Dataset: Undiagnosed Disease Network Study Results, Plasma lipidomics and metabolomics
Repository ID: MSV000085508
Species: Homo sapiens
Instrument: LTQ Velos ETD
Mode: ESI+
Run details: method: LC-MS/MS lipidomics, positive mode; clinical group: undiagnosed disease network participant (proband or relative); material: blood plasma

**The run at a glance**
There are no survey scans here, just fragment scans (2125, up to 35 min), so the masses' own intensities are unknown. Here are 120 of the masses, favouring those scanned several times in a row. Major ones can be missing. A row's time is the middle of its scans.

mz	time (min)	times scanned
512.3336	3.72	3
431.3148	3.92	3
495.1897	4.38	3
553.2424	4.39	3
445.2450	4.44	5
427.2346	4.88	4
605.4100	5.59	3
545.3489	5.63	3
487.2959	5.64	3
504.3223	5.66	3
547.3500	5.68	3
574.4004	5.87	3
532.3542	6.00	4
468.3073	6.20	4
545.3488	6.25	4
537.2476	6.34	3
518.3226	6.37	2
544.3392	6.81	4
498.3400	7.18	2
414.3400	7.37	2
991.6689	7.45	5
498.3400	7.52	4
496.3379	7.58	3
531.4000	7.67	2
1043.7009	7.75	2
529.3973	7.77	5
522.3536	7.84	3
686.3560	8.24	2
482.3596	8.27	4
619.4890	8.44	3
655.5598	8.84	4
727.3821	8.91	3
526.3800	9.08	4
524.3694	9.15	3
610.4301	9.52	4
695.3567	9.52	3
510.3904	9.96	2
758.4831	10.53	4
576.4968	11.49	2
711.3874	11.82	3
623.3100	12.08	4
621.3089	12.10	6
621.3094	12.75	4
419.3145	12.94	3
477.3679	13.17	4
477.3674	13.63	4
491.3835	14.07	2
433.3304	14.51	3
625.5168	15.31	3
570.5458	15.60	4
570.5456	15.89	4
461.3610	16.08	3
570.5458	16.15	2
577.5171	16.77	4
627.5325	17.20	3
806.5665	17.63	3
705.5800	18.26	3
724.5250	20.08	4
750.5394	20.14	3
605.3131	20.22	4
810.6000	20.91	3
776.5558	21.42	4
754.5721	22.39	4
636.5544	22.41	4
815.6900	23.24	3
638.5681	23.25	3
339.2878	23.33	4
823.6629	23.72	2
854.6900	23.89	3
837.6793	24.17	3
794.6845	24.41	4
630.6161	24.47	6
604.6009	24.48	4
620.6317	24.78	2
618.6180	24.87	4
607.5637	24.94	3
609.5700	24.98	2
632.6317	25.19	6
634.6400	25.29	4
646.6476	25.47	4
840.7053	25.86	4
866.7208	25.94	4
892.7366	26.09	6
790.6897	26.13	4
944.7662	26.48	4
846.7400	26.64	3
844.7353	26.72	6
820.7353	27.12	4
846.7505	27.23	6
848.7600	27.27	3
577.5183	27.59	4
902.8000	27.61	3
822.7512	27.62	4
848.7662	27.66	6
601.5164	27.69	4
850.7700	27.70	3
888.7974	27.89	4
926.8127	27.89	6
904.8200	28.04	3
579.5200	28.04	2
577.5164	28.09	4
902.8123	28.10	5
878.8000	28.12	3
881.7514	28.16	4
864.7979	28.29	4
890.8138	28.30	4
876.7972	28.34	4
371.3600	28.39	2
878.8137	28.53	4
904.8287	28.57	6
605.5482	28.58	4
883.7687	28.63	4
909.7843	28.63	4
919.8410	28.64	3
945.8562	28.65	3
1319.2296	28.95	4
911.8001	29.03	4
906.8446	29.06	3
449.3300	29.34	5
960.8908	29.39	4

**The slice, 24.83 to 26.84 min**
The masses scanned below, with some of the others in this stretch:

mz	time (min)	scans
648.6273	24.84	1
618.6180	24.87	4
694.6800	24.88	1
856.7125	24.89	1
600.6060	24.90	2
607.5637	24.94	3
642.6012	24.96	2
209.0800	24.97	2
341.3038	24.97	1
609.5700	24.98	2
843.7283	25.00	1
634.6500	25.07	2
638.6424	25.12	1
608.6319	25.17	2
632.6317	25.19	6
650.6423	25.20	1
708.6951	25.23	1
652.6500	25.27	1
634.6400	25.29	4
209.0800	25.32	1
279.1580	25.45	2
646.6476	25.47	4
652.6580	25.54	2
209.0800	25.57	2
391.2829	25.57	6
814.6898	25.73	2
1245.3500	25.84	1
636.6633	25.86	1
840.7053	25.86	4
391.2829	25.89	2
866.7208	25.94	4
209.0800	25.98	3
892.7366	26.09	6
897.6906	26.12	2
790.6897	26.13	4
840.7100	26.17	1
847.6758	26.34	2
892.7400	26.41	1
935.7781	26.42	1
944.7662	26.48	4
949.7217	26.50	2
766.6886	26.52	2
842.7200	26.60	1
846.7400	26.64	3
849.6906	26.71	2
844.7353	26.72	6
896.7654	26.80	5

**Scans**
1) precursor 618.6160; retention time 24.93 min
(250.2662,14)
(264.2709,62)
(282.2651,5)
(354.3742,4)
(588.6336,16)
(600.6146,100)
Composition C41H80NO2+; not identified further. A better scan would help confirm this.

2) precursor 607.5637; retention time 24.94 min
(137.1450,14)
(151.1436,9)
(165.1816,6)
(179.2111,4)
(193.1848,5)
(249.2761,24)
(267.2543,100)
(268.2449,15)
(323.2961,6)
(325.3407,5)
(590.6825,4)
Composition C39H75O4+; not identified further. A better scan would help confirm this.

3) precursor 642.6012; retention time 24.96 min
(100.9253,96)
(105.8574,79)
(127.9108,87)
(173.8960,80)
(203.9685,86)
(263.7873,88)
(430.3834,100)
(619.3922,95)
Ion formula probably C39H80NO5+.

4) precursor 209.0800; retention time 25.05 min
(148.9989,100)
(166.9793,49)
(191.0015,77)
Composition C11H13O4+; not identified further. A better scan would help confirm this. Some main peaks are unassigned, so the spectrum may be mixed.

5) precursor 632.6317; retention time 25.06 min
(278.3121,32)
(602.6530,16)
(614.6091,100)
Composition C42H82NO2+; not identified further. A better scan would help confirm this. Some main peaks are unassigned, so the spectrum may be mixed.

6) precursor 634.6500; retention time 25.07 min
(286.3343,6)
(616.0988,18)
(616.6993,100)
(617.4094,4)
Composition C42H84NO2+; not identified further. A better scan would help confirm this. Some main peaks are unassigned, so the spectrum may be mixed.

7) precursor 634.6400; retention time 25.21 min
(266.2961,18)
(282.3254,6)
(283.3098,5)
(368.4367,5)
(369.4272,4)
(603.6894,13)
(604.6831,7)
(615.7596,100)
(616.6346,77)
Ion formula probably C42H82NO2+. The selected precursor is its M+2 isotope peak.

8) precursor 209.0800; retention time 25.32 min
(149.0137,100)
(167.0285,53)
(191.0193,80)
Composition C11H13O4+; not identified further. A better scan would help confirm this. Some main peaks are unassigned, so the spectrum may be mixed.

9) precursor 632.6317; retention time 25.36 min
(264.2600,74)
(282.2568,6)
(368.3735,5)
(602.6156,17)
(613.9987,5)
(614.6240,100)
Tentatively the lipid Cer 42:1;O2 (C42H83NO3, [M+H-H2O]+). A better scan would help confirm this.
Fragment ions:
614.6240 C42H80NO+ (H2O lost)

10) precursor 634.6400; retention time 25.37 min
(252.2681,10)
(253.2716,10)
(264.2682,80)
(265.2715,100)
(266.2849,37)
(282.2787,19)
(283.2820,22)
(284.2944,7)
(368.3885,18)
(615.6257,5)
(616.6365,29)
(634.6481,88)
Ion formula probably C42H82NO2+. The selected precursor is its M+2 isotope peak.

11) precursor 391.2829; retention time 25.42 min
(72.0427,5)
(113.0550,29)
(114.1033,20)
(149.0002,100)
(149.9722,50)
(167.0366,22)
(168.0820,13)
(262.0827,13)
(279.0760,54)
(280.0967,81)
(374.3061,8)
Ion formula probably C24H39O4+. A better scan would help confirm this. Some main peaks are unassigned, so the spectrum may be mixed.

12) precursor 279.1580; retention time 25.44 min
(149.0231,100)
Ion C16H23O4+, likely [M+H]+ of C16H22O4; structure open. Likely class: Benzene and substituted derivatives.
Fragment ions:
149.0231 C8H5O3+ (C8H18O lost)
Structure candidates for C16H22O4 [M+H]+, most likely first:
Dibutyl phthalate, CCCCOC(=O)c1ccccc1C(=O)OCCCC 27%
Diisobutyl phthalate, CC(C)COC(=O)c1ccccc1C(=O)OCC(C)C 8%
Octyl hydrogen phthalate, CCCCCCCCOC(=O)c1ccccc1C(=O)O 7%
not listed 58%

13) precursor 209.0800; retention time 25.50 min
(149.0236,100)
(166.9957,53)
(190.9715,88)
Ion formula probably C11H13O4+. Some main peaks are unassigned, so the spectrum may be mixed.

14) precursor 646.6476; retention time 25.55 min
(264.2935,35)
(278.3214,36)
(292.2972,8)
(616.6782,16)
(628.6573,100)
Ion formula probably C43H84NO2+. A better scan would help confirm this. Some main peaks are unassigned, so the spectrum may be mixed.

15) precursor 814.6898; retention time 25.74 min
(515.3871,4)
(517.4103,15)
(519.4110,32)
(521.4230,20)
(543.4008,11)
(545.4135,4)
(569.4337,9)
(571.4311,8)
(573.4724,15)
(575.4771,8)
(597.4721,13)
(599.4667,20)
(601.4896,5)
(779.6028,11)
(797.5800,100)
Ion formula probably C51H92NO6+. Some main peaks are unassigned, so the spectrum may be mixed.

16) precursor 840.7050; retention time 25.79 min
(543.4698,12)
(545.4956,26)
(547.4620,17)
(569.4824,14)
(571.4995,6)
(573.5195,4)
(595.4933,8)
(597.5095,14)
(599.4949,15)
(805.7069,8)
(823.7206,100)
Ion formula probably C53H94NO6+. Some main peaks are unassigned, so the spectrum may be mixed.

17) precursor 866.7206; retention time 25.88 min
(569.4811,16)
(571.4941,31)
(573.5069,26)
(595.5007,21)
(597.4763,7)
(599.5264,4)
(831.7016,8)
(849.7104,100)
Ion formula probably C55H96NO6+. Some main peaks are unassigned, so the spectrum may be mixed.

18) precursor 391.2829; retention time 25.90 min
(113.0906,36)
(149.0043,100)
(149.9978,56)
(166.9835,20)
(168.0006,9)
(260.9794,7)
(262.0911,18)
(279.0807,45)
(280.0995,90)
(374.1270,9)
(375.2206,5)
Composition C24H39O4+; not identified further. A better scan would help confirm this. Some main peaks are unassigned, so the spectrum may be mixed.

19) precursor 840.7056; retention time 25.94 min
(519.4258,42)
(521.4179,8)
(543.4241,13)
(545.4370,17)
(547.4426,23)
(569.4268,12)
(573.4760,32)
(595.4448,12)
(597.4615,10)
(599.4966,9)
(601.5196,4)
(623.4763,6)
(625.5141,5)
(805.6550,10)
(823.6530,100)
Ion formula probably C53H94NO6+. Some main peaks are unassigned, so the spectrum may be mixed.

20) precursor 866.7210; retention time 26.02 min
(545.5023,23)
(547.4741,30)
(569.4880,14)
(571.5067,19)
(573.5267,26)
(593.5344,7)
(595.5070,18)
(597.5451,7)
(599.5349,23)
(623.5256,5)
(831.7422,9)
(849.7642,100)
Composition C55H96NO6+; not identified further.

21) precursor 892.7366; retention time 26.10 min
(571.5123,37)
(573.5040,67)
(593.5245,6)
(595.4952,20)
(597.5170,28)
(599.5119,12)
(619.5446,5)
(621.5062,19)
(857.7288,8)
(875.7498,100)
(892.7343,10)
Ion formula probably C57H98NO6+.

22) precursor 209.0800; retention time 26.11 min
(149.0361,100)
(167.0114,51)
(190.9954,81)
Ion formula probably C11H13O4+. A better scan would help confirm this. Some main peaks are unassigned, so the spectrum may be mixed.

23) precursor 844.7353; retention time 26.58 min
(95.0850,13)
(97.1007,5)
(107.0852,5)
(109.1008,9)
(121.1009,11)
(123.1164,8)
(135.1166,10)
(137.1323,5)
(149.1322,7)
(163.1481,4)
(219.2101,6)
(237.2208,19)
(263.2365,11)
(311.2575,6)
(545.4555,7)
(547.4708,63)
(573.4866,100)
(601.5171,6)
[M+NH4]+ of TG 50:4, C53H94O6 (rule-based lipid annotation).
Fragment ions:
95.0850 C7H11+
97.1007 C7H13+
107.0852 C8H11+
109.1008 C8H13+
121.1009 C9H13+
123.1164 C9H15+
135.1166 C10H15+
137.1323 C10H17+
149.1322 C11H17+
163.1481 C12H19+
219.2101 C16H27+
237.2208 C16H29O+
263.2365 C18H31O+
311.2575 C19H35O3+
545.4555 C35H61O4+
547.4708 C35H63O4+
573.4866 C37H65O4+
601.5171 C39H69O4+

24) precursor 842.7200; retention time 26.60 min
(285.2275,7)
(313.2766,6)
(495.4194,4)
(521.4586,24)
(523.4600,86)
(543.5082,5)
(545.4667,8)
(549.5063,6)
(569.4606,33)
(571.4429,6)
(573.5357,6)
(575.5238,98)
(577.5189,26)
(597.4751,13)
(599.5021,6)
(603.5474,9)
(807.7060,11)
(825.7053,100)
Composition C53H96NO6+; not identified further. Likely class: Glycerolipids.
Fragment ions:
495.4194 C34H55O2+
521.4586 C36H59NO+•
575.5238 C34H71O6+
577.5189 C37H69O4+
597.4751 C38H63NO4+•
599.5021 C39H67O4+
807.7060 C53H93NO4+•

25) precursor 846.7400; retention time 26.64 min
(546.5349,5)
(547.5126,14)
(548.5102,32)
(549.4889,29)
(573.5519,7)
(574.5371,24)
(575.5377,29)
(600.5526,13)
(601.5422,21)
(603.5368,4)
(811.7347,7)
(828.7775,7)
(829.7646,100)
Composition C53H98NO6+; not identified further. The selected precursor is its M+2 isotope peak.

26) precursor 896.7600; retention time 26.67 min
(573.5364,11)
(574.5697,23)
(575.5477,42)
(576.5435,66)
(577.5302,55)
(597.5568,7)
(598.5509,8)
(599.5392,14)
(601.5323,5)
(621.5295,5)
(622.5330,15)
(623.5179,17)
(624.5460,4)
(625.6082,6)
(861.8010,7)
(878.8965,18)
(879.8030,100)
Ion formula probably C57H100NO6+. The selected precursor is its M+2 isotope peak.

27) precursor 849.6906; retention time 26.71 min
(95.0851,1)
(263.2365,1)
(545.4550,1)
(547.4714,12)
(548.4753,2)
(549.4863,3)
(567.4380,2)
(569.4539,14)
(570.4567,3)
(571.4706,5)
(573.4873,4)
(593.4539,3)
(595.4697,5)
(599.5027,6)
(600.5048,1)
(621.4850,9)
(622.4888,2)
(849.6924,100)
Elutes with scan 23, and together they fit one molecule, C53H94O6, as [M+NH4]+ there and [M+Na]+ here. The ion is then C53H94NaO6+.
Fragment ions:
95.0851 C7H11+
263.2365 C18H31O+
547.4714 C35H63O4+
549.4863 C35H65O4+
573.4873 C37H65O4+
593.4539 C37H62NaO4+
599.5027 C39H67O4+
621.4850 C39H66NaO4+
849.6924 C53H94NaO6+ precursor

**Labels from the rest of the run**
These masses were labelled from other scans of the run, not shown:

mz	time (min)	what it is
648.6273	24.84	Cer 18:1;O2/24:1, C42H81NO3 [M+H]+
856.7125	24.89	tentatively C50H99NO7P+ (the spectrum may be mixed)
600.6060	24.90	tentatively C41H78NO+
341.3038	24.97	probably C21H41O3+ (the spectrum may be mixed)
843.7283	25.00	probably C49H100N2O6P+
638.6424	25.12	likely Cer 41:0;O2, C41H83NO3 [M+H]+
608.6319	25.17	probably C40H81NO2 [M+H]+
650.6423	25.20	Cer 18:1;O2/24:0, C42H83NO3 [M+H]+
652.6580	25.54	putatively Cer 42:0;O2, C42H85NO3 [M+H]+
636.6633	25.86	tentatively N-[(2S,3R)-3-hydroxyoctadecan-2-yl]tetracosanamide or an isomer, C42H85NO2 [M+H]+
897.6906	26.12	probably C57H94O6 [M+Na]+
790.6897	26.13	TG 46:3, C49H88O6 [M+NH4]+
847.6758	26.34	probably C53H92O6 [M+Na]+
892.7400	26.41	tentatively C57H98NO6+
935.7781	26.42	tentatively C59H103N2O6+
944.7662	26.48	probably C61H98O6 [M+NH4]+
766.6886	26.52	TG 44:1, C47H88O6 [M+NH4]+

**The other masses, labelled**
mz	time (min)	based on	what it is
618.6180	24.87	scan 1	probably C41H80NO2+
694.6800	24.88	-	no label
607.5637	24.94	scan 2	probably C39H75O4+
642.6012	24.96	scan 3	tentatively C39H80NO5+
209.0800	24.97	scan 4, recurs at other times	probably C11H13O4+ (the spectrum may be mixed) (perhaps background, or a peak's tail)
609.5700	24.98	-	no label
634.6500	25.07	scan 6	probably C42H84NO2+ (the spectrum may be mixed)
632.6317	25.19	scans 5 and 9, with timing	probably [M+H-H2O]+ of the molecule that gives 650.6423 (Cer 18:1;O2/24:0)
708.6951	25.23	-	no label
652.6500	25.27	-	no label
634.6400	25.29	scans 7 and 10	perhaps an isotope peak of C42H82NO2+
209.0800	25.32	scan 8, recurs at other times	probably C11H13O4+ (the spectrum may be mixed) (perhaps background, or a peak's tail)
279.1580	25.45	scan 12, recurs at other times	probably C16H22O4 [M+H]+ (perhaps background, or a peak's tail)
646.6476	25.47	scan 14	tentatively C43H84NO2+ (the spectrum may be mixed)
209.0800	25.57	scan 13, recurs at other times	tentatively C11H13O4+ (the spectrum may be mixed) (perhaps background, or a peak's tail)
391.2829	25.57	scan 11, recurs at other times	tentatively C24H39O4+ (the spectrum may be mixed) (perhaps background, or a peak's tail)
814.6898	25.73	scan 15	tentatively C51H92NO6+ (the spectrum may be mixed)
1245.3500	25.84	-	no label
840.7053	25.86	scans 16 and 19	tentatively C53H94NO6+ (the spectrum may be mixed)
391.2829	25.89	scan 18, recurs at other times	probably C24H39O4+ (the spectrum may be mixed) (perhaps background, or a peak's tail)
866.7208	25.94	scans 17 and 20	tentatively C55H96NO6+ (the spectrum may be mixed)
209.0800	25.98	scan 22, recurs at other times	tentatively C11H13O4+ (the spectrum may be mixed) (perhaps background, or a peak's tail)
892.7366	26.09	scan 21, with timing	probably [M+NH4]+ of the molecule that gives 897.6906 (C57H94O6)
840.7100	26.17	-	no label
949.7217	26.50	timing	probably [M+Na]+ of the molecule that gives 944.7662 (C61H98O6)
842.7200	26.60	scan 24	C53H96NO6+
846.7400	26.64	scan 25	perhaps an isotope peak of C53H98NO6+
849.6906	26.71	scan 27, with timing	probably [M+Na]+ of the molecule that gives 844.7353 (TG 50:4)
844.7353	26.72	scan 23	TG 50:4, C53H94O6 [M+NH4]+
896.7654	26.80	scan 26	perhaps an isotope peak of C57H100NO6+

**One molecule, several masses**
- At 25.20 min, 2 masses probably come from one molecule, Cer 18:1;O2/24:0 (C42H83NO3): 650.6423 [M+H]+ and 632.6317 [M+H-H2O]+.
- At 26.12 min, 2 masses probably come from one molecule, C57H94O6: 897.6906 [M+Na]+ and 892.7366 [M+NH4]+.
- At 26.48 min, 2 masses probably come from one molecule, C61H98O6: 944.7662 [M+NH4]+ and 949.7217 [M+Na]+.
- At 26.72 min, 2 masses probably come from one molecule, TG 50:4 (C53H94O6): 844.7353 [M+NH4]+ and 849.6906 [M+Na]+.